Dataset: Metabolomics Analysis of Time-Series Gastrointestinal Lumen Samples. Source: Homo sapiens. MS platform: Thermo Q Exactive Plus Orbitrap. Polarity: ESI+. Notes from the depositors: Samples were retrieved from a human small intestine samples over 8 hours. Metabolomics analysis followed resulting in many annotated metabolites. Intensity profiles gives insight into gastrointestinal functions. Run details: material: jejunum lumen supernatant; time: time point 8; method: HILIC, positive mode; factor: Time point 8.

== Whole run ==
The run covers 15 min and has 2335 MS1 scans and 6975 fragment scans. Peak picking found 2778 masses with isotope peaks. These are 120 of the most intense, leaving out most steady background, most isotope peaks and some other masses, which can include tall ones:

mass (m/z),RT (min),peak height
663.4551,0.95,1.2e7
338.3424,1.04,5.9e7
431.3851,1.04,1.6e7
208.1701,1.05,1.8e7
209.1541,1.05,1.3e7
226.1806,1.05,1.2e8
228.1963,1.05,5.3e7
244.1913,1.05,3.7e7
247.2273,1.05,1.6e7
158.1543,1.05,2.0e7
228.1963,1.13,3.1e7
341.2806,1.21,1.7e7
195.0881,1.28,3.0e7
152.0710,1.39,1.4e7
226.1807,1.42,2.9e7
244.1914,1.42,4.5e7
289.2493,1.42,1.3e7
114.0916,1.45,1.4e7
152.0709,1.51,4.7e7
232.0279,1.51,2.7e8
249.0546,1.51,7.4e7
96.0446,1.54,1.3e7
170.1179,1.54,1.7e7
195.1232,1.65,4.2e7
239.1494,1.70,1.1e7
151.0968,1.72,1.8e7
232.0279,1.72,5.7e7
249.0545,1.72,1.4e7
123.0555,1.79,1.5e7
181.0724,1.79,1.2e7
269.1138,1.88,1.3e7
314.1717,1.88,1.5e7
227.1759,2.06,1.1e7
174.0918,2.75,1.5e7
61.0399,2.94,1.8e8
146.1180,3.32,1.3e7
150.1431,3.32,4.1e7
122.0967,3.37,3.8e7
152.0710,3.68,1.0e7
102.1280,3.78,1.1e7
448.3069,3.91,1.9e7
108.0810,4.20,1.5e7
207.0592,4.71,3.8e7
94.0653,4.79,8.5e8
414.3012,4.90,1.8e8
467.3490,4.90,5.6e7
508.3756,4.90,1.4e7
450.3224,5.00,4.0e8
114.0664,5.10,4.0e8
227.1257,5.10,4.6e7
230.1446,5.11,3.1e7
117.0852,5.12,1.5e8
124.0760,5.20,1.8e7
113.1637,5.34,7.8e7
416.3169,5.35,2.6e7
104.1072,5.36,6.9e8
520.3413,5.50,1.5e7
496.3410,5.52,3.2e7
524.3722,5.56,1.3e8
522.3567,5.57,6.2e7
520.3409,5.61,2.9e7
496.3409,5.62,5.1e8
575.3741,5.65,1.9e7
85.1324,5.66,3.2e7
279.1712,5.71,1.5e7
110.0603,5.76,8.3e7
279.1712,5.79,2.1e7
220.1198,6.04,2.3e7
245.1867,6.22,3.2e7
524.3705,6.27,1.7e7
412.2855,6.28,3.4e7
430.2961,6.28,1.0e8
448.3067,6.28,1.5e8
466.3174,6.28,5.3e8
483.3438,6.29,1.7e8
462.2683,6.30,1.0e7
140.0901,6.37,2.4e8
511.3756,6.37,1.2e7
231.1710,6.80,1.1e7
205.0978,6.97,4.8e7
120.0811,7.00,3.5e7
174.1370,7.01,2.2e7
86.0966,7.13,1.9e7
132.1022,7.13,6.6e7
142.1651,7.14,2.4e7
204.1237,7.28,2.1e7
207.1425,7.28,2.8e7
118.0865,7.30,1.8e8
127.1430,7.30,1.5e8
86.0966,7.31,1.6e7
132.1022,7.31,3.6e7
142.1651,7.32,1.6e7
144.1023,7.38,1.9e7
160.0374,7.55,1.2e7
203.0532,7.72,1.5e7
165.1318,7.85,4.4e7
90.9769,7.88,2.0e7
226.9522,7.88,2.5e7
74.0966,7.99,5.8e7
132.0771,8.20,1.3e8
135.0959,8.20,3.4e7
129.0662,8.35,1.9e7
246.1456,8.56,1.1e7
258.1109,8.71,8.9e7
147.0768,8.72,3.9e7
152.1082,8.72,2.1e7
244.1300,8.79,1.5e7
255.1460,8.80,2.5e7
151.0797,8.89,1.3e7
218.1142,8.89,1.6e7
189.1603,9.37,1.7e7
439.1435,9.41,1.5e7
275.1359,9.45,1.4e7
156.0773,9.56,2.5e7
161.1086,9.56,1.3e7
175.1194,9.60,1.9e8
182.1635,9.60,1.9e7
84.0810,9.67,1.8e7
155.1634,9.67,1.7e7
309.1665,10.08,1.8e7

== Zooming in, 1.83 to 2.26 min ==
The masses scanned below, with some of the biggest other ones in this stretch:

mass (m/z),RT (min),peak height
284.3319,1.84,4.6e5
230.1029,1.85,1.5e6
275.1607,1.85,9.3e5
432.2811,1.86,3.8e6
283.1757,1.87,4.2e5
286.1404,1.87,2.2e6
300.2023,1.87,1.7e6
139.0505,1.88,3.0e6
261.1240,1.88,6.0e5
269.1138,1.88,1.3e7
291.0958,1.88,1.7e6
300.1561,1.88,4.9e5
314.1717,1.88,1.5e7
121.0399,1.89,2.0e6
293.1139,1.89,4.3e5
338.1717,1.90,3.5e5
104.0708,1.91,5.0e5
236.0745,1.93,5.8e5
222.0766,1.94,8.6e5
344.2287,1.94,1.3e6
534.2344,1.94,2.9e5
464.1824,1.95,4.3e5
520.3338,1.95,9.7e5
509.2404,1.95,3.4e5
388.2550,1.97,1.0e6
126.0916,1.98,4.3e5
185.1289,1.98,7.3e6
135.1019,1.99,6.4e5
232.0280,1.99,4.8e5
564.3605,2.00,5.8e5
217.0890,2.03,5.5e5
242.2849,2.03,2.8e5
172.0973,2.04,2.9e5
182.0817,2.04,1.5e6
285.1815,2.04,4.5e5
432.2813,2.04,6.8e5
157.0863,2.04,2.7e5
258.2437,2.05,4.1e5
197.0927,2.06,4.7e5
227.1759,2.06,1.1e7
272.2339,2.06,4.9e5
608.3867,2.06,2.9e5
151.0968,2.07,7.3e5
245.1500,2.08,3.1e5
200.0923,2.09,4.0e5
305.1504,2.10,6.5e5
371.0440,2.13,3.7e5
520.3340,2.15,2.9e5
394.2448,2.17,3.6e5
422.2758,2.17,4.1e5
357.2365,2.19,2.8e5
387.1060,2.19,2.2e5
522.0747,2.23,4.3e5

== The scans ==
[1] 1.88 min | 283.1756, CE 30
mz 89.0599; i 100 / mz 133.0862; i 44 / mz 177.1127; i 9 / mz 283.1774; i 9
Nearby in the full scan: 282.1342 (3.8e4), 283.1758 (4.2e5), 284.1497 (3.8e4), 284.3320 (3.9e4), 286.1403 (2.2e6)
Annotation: [M+H]+, C12H26O7, O(CCO)CCOCCOCCOCCOCCO, Hexaethylene glycol [level 2] A positional isomer or stereoisomer could give the same spectrum.
Assigned peaks: 89.0599 = C4H9O2+ (*CCOCCO) | 133.0862 = C6H13O3+ (*CCOCCOCCO) | 177.1127 = C8H17O4+ (*CCOCCOCCOCCO) | 283.1774 = C12H27O7+ precursor

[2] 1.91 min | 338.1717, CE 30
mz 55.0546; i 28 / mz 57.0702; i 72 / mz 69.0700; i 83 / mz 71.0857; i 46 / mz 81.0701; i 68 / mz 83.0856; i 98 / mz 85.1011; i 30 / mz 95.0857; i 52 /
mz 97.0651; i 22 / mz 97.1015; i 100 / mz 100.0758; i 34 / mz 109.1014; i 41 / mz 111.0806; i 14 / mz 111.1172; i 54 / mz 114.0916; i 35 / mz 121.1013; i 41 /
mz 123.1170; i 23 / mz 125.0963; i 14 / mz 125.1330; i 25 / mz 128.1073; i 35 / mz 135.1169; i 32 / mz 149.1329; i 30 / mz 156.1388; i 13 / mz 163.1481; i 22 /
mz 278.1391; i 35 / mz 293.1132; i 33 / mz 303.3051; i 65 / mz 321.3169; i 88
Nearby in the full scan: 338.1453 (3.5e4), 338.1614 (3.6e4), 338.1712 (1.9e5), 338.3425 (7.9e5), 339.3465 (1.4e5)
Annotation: Losses from the precursor: C2H7N to 293.1132. Small ions: 163.1481 C12H19+, 156.1388 C9H18NO+, 149.1329 C11H17+, 135.1169 C10H15+, 128.1073 C7H14NO+, 125.1330 C9H17+, 125.0963 C8H13O+, 123.1170 C9H15+, 121.1013 C9H13+, 114.0916 C6H12NO+, 111.1172 C8H15+, 111.0806 C7H11O+, 109.1014 C8H13+, 100.0758 C5H10NO+, 97.1015 C7H13+, 97.0651 C6H9O+, 95.0857 C7H11+, 85.1011 C6H13+, 83.0856 C6H11+, 81.0701 C6H9+, 71.0857 C5H11+, 69.0700 C5H9+, 57.0702 C4H9+, 55.0546 C4H7+. No confident formula. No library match. The spectrum may be mixed.

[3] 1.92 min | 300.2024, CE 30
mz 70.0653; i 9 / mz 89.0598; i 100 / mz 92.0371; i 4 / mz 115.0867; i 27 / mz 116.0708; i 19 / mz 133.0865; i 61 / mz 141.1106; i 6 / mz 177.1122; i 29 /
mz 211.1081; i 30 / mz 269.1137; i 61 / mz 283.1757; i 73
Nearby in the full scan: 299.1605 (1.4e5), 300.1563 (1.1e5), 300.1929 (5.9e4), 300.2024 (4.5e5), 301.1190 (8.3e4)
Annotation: Comes out with scan 1, and the two masses fit one molecule, C12H26O7, as [M+H]+ there and [M+NH4]+ here. [M+NH4]+ of C12H26O7, probably Hexaethylene glycol, OCCOCCOCCOCCOCCOCCO. (p = 0.75).
Assigned peaks: 89.0598 = C4H9O2+ (*CCOCCO) | 133.0865 = C6H13O3+ (*CCOCCOCCO) | 283.1757 = C12H27O7+
Ranked candidates for C12H26O7 [M+NH4]+: Hexaethylene glycol, OCCOCCOCCOCCOCCOCCO (0.75) | not listed (0.25)

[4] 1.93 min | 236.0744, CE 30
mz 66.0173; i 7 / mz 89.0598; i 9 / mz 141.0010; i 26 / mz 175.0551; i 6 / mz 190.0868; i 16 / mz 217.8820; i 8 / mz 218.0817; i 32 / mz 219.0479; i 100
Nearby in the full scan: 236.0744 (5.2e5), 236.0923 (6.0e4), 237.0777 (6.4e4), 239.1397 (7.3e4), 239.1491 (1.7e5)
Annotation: [M+NH4]+ of C12H10O2S, probably Diphenylsulfone, O=S(=O)(c1ccccc1)c1ccccc1. (p = 0.89).
Assigned peaks: 141.0010 = C6H5O2S+ (*S(=O)(=O)c1ccccc1) | 190.0868 = C11H12NO2+ | 219.0479 = C12H11O2S+
Ranked candidates for C12H10O2S [M+NH4]+: Diphenylsulfone, O=S(=O)(c1ccccc1)c1ccccc1 (0.89) | not listed (0.11)

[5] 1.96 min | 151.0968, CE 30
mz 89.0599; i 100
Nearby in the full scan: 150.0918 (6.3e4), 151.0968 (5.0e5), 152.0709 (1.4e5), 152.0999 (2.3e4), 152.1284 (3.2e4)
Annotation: Likely formula C6H14O4 ([M+H]+, ion C6H15O4+). (p = 0.77).
Assigned peaks: 89.0599 = C4H9O2+
Ranked candidates for C6H14O4 [M+H]+: Triethylene glycol, OCCOCCOCCO (0.41) | not listed (0.59)

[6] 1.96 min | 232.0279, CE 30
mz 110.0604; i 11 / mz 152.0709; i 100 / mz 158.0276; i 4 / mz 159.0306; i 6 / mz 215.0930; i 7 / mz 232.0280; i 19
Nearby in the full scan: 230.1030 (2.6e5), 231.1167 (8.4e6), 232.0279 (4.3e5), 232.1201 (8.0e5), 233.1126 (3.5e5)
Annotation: [M+H]+ of C8H9NO5S, probably Paracetamol sulfate, CC(=O)Nc1ccc(OS(=O)(=O)O)cc1. (p = 0.86) Likely class: Organic sulfuric acids and derivatives. The spectrum may be mixed.
Assigned peaks: 110.0604 = C6H8NO+ | 152.0709 = C8H10NO2+ (*Oc1ccc(NC(C)=O)cc1) | 158.0276 = C6H8NO2S+ | 232.0280 = C8H10NO5S+ precursor
Ranked candidates for C8H9NO5S [M+H]+: Paracetamol sulfate, CC(=O)Nc1ccc(OS(=O)(=O)O)cc1 (0.86) | not listed (0.14)

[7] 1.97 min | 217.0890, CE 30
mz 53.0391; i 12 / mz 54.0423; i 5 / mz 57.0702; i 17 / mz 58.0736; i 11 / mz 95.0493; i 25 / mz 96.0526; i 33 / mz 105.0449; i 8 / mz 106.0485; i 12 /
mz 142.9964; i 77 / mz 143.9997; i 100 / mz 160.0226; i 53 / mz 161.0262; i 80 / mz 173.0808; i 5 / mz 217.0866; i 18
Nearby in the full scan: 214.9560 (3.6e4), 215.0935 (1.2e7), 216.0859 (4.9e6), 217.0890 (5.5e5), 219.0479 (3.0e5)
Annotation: Probably not a sample metabolite as such: magnesium adduct ion, MgC4H16N3O4Na+. (p = 0.55)

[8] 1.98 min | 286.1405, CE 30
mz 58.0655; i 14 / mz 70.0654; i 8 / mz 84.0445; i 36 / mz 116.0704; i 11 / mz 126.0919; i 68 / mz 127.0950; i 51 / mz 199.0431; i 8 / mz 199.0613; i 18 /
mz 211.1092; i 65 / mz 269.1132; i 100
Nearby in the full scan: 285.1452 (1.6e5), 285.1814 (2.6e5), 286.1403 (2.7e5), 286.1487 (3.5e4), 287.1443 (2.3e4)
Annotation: Best ion formula, uncertain: C12H20N3O5+. A better scan would help confirm this. (p = 0.78).
Assigned peaks: 58.0655 = C3H8N+ | 70.0654 = C4H8N+ | 84.0445 = C4H6NO+ | 116.0704 = C5H10NO2+ | 126.0919 = C7H12NO+ | 199.0613 = C9H11O5+ | 211.1092 = C10H15N2O3+ | 269.1132 = C12H17N2O5+

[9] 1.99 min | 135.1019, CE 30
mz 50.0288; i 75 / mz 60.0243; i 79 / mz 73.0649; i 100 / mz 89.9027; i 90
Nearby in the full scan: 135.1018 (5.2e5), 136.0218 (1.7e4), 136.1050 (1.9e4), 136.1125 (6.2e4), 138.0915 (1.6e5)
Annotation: Likely formula C6H14O3 ([M+H]+, ion C6H15O3+). Much of the strong signal is not assigned to this ion.

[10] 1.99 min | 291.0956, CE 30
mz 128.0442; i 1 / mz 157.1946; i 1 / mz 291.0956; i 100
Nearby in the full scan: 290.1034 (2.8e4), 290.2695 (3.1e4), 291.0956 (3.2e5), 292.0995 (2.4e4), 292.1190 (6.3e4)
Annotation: Comes out with scan 8, and together they fit one molecule, C12H16N2O5, as [M+NH4]+ there and [M+Na]+ here. So this ion is probably C12H16N2NaO5+.

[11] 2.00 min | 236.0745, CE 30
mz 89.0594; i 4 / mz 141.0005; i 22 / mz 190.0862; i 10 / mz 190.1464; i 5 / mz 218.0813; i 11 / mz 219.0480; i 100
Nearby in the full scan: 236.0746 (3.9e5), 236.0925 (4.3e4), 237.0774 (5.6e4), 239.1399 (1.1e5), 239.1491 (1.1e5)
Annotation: [M+NH4]+ of C12H10O2S, probably Diphenylsulfone, O=S(=O)(c1ccccc1)c1ccccc1. (p = 0.89).
Assigned peaks: 141.0005 = C6H5O2S+ (*S(=O)(=O)c1ccccc1) | 190.0862 = C11H12NO2+ | 219.0480 = C12H11O2S+
Ranked candidates for C12H10O2S [M+NH4]+: Diphenylsulfone, O=S(=O)(c1ccccc1)c1ccccc1 (0.89) | not listed (0.11)

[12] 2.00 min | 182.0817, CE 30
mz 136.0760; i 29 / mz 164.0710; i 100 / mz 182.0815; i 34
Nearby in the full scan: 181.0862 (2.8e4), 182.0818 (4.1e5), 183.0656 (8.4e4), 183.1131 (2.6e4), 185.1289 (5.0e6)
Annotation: Likely formula C9H11NO3 ([M+H]+, ion C9H12NO3+). (p = 0.83).
Assigned peaks: 136.0760 = C8H10NO+ | 164.0710 = C9H10NO2+ | 182.0815 = C9H12NO3+ precursor

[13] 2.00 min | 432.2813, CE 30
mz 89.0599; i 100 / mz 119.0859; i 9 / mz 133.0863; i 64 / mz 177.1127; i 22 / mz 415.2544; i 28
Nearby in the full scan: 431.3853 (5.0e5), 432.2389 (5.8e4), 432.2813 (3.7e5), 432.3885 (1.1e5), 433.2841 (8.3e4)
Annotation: [M+NH4]+ of C18H38O10, probably Nonaethylene glycol, OCCOCCOCCOCCOCCOCCOCCOCCOCCO. (p = 0.87).
Assigned peaks: 89.0599 = C4H9O2+ (*CCOCCO) | 119.0859 = C9H11+ | 133.0863 = C6H13O3+ (*CCOCCOCCO) | 177.1127 = C8H17O4+ (*CCOCCOCCOCCO) | 415.2544 = C18H39O10+
Ranked candidates for C18H38O10 [M+NH4]+: Nonaethylene glycol, OCCOCCOCCOCCOCCOCCOCCOCCOCCO (0.87) | not listed (0.13)

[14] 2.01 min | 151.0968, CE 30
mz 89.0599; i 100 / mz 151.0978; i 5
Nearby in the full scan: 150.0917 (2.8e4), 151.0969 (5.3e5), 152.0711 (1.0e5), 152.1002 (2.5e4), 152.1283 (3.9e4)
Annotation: [M+H]+ of C6H14O4, probably Triethylene glycol, OCCOCCOCCO. (p = 0.77).
Assigned peaks: 89.0599 = C4H9O2+ (*CCOCCO) | 151.0978 = C6H15O4+ precursor
Ranked candidates for C6H14O4 [M+H]+: Triethylene glycol, OCCOCCOCCO (0.77) | not listed (0.23)

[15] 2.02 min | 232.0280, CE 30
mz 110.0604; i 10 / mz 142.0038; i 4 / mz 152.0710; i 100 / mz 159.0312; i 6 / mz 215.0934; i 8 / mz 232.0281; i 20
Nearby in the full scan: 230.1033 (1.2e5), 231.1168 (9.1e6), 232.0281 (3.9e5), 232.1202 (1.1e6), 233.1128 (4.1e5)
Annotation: [M+H]+ of C8H9NO5S, probably Paracetamol sulfate, CC(=O)Nc1ccc(OS(=O)(=O)O)cc1. (p = 0.86) The spectrum may be mixed.
Assigned peaks: 110.0604 = C6H8NO+ | 152.0710 = C8H10NO2+ (*Oc1ccc(NC(C)=O)cc1) | 232.0281 = C8H10NO5S+ precursor
Ranked candidates for C8H9NO5S [M+H]+: Paracetamol sulfate, CC(=O)Nc1ccc(OS(=O)(=O)O)cc1 (0.86) | not listed (0.14)

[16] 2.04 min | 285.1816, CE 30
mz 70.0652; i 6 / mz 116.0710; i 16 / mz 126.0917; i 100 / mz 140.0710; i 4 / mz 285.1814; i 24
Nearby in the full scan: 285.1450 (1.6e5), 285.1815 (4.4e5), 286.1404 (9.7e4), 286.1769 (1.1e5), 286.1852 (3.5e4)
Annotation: Ion formula C14H25N2O4+; adduct and structure open. (p = 0.97).
Assigned peaks: 70.0652 = C4H8N+ | 116.0710 = C5H10NO2+ | 126.0917 = C7H12NO+ | 140.0710 = C7H10NO2+ | 285.1814 = C14H25N2O4+ precursor

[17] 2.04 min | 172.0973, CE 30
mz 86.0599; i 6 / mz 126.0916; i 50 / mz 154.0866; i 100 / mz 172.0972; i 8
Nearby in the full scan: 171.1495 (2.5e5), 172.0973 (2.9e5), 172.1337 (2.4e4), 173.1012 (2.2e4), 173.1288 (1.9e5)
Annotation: Likely formula C8H13NO3 ([M+H]+, ion C8H14NO3+). (p = 0.98).
Assigned peaks: 86.0599 = C4H8NO+ | 126.0916 = C7H12NO+ | 154.0866 = C8H12NO2+ | 172.0972 = C8H14NO3+ precursor
Ranked candidates for C8H13NO3 [M+H]+: 4-oxo-4-pyrrolidin-1-ylbutanoic acid, O=C(O)CCC(=O)N1CCCC1 (0.17) | 4-(2-oxopyrrolidin-1-yl)butanoic acid, O=C(O)CCCN1CCCC1=O (0.04) | not listed (0.79)

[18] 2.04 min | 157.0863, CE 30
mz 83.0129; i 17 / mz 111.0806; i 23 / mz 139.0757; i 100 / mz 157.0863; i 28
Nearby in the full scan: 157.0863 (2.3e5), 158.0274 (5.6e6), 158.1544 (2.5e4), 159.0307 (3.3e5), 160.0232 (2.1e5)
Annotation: Likely formula C8H12O3 ([M+H]+, ion C8H13O3+). (p = 0.94).
Assigned peaks: 83.0129 = C4H3O2+ | 111.0806 = C7H11O+ | 139.0757 = C8H11O2+ | 157.0863 = C8H13O3+ precursor

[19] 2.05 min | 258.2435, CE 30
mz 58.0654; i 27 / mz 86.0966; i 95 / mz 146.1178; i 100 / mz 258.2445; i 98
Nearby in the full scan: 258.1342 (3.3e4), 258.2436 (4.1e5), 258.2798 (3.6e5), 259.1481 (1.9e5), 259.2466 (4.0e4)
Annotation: Likely formula C15H31NO2 ([M+H]+, ion C15H32NO2+). (p = 0.97).
Assigned peaks: 58.0654 = C3H8N+ | 86.0966 = C5H12N+ | 146.1178 = C7H16NO2+ | 258.2445 = C15H32NO2+ precursor

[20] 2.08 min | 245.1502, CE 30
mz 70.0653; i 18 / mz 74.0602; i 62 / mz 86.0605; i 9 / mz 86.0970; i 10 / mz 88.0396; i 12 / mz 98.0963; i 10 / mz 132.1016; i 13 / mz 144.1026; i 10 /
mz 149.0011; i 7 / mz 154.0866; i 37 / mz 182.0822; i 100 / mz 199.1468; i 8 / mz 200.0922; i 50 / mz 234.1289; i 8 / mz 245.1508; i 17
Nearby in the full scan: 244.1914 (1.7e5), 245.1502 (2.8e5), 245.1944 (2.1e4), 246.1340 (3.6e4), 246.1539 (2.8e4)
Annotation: Ion formula C11H21N2O4+; adduct and structure open. (p = 0.99).
Assigned peaks: 70.0653 = C4H8N+ | 74.0602 = C3H8NO+ | 86.0605 = C4H8NO+ | 86.0970 = C5H12N+ | 88.0396 = C3H6NO2+ | 98.0963 = C6H12N+ | 132.1016 = C6H14NO2+ | 144.1026 = C7H14NO2+ | 154.0866 = C8H12NO2+ | 182.0822 = C9H12NO3+ | 200.0922 = C9H14NO4+ | 245.1508 = C11H21N2O4+ precursor

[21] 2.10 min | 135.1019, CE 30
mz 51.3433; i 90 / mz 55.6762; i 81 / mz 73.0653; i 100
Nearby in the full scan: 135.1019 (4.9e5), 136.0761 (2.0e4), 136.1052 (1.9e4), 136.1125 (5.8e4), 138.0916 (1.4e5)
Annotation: Ion formula C6H15O3+; adduct and structure open. A better scan would help confirm this. Much of the strong signal is not assigned to this ion.

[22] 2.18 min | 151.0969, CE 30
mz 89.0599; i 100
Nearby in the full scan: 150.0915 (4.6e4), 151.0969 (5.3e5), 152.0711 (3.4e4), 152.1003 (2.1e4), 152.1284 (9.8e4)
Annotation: Likely formula C6H14O4 ([M+H]+, ion C6H15O4+). (p = 0.77).
Assigned peaks: 89.0599 = C4H9O2+
Ranked candidates for C6H14O4 [M+H]+: Triethylene glycol, OCCOCCOCCO (0.41) | not listed (0.59)

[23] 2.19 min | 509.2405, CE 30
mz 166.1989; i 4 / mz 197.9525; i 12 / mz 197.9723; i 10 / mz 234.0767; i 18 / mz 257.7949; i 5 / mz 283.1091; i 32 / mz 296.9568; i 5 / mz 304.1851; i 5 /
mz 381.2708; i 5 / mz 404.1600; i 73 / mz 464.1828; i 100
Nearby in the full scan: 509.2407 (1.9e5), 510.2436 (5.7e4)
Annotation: Best ion formula, uncertain: C27H33N4O6+. (p = 0.50).
Assigned peaks: 234.0767 = C12H12NO4+ | 283.1091 = C16H15N2O3+ | 464.1828 = C25H26N3O6+

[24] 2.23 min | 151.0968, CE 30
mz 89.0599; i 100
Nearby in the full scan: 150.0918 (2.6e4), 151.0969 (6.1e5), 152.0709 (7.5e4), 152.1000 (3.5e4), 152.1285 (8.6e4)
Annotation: Likely formula C6H14O4 ([M+H]+, ion C6H15O4+). (p = 0.77).
Assigned peaks: 89.0599 = C4H9O2+
Ranked candidates for C6H14O4 [M+H]+: Triethylene glycol, OCCOCCOCCO (0.41) | not listed (0.59)

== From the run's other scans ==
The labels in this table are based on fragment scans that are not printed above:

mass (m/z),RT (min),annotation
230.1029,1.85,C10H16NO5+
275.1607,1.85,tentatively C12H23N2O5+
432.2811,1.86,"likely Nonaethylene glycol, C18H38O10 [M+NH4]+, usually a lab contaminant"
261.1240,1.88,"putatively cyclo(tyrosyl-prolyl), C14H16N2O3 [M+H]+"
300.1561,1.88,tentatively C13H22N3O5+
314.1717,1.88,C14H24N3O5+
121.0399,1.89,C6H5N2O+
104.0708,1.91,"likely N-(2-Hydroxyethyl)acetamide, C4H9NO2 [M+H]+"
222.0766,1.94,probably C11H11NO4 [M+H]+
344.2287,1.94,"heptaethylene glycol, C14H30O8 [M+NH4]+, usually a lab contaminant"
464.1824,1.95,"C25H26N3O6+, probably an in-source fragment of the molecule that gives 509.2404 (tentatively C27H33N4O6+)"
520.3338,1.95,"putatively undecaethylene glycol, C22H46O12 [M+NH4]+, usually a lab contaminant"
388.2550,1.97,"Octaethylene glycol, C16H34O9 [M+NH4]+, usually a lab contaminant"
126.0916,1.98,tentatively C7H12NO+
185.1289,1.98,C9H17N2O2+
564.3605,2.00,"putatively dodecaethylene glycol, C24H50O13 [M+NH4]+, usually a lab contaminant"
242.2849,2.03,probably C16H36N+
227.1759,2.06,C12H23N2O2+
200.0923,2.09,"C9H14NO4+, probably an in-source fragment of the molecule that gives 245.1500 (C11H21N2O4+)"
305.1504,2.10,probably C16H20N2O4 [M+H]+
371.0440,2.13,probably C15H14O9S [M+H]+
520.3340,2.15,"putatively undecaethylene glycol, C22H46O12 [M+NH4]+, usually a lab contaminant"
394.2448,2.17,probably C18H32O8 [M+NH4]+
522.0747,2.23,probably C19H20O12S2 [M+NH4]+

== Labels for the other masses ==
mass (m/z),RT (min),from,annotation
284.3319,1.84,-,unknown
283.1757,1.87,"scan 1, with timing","probably [M+H]+ of the molecule that gives 300.2023 (likely Hexaethylene glycol), usually a lab contaminant"
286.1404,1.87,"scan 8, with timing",probably [M+NH4]+ of the molecule that gives 291.0958 (C12H16N2O5)
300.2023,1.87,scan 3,"likely Hexaethylene glycol, C12H26O7 [M+NH4]+, usually a lab contaminant"
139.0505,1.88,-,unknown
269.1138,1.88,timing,probably [M+H]+ of the molecule that gives 291.0958 (C12H16N2O5)
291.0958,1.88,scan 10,probably C12H16N2O5 [M+Na]+
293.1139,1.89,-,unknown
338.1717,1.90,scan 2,unknown
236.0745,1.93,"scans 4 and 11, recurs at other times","likely Diphenylsulfone, C12H10O2S [M+NH4]+, usually a lab contaminant (perhaps background, or a peak's tail)"
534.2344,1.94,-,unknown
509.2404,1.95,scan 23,tentatively C27H33N4O6+
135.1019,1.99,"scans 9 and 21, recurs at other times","probably C6H14O3 [M+H]+ (the spectrum may be mixed) (perhaps background, or a peak's tail)"
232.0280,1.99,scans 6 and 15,"likely Paracetamol sulfate, C8H9NO5S [M+H]+ (the spectrum may be mixed)"
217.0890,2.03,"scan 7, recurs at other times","probably a magnesium adduct ion (perhaps background, or a peak's tail)"
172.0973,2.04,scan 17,probably C8H13NO3 [M+H]+
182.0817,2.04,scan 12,probably C9H11NO3 [M+H]+
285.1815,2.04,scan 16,C14H25N2O4+
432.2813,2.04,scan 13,"likely Nonaethylene glycol, C18H38O10 [M+NH4]+, usually a lab contaminant"
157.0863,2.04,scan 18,probably C8H12O3 [M+H]+
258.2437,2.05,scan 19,probably C15H31NO2 [M+H]+
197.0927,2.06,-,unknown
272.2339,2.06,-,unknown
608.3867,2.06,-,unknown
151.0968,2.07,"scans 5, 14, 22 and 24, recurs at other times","likely Triethylene glycol, C6H14O4 [M+H]+, usually a lab contaminant (perhaps background, or a peak's tail)"
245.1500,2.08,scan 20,C11H21N2O4+
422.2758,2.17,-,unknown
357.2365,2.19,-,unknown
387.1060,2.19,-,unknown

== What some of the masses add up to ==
- At 1.87 min, 2 masses probably come from one molecule, likely Hexaethylene glycol (C12H26O7), usually a lab contaminant: 300.2023 [M+NH4]+ and 283.1757 [M+H]+.
- At 1.88 min, 3 masses probably come from one molecule, C12H16N2O5: 291.0958 [M+Na]+, 269.1138 [M+H]+ and 286.1404 [M+NH4]+.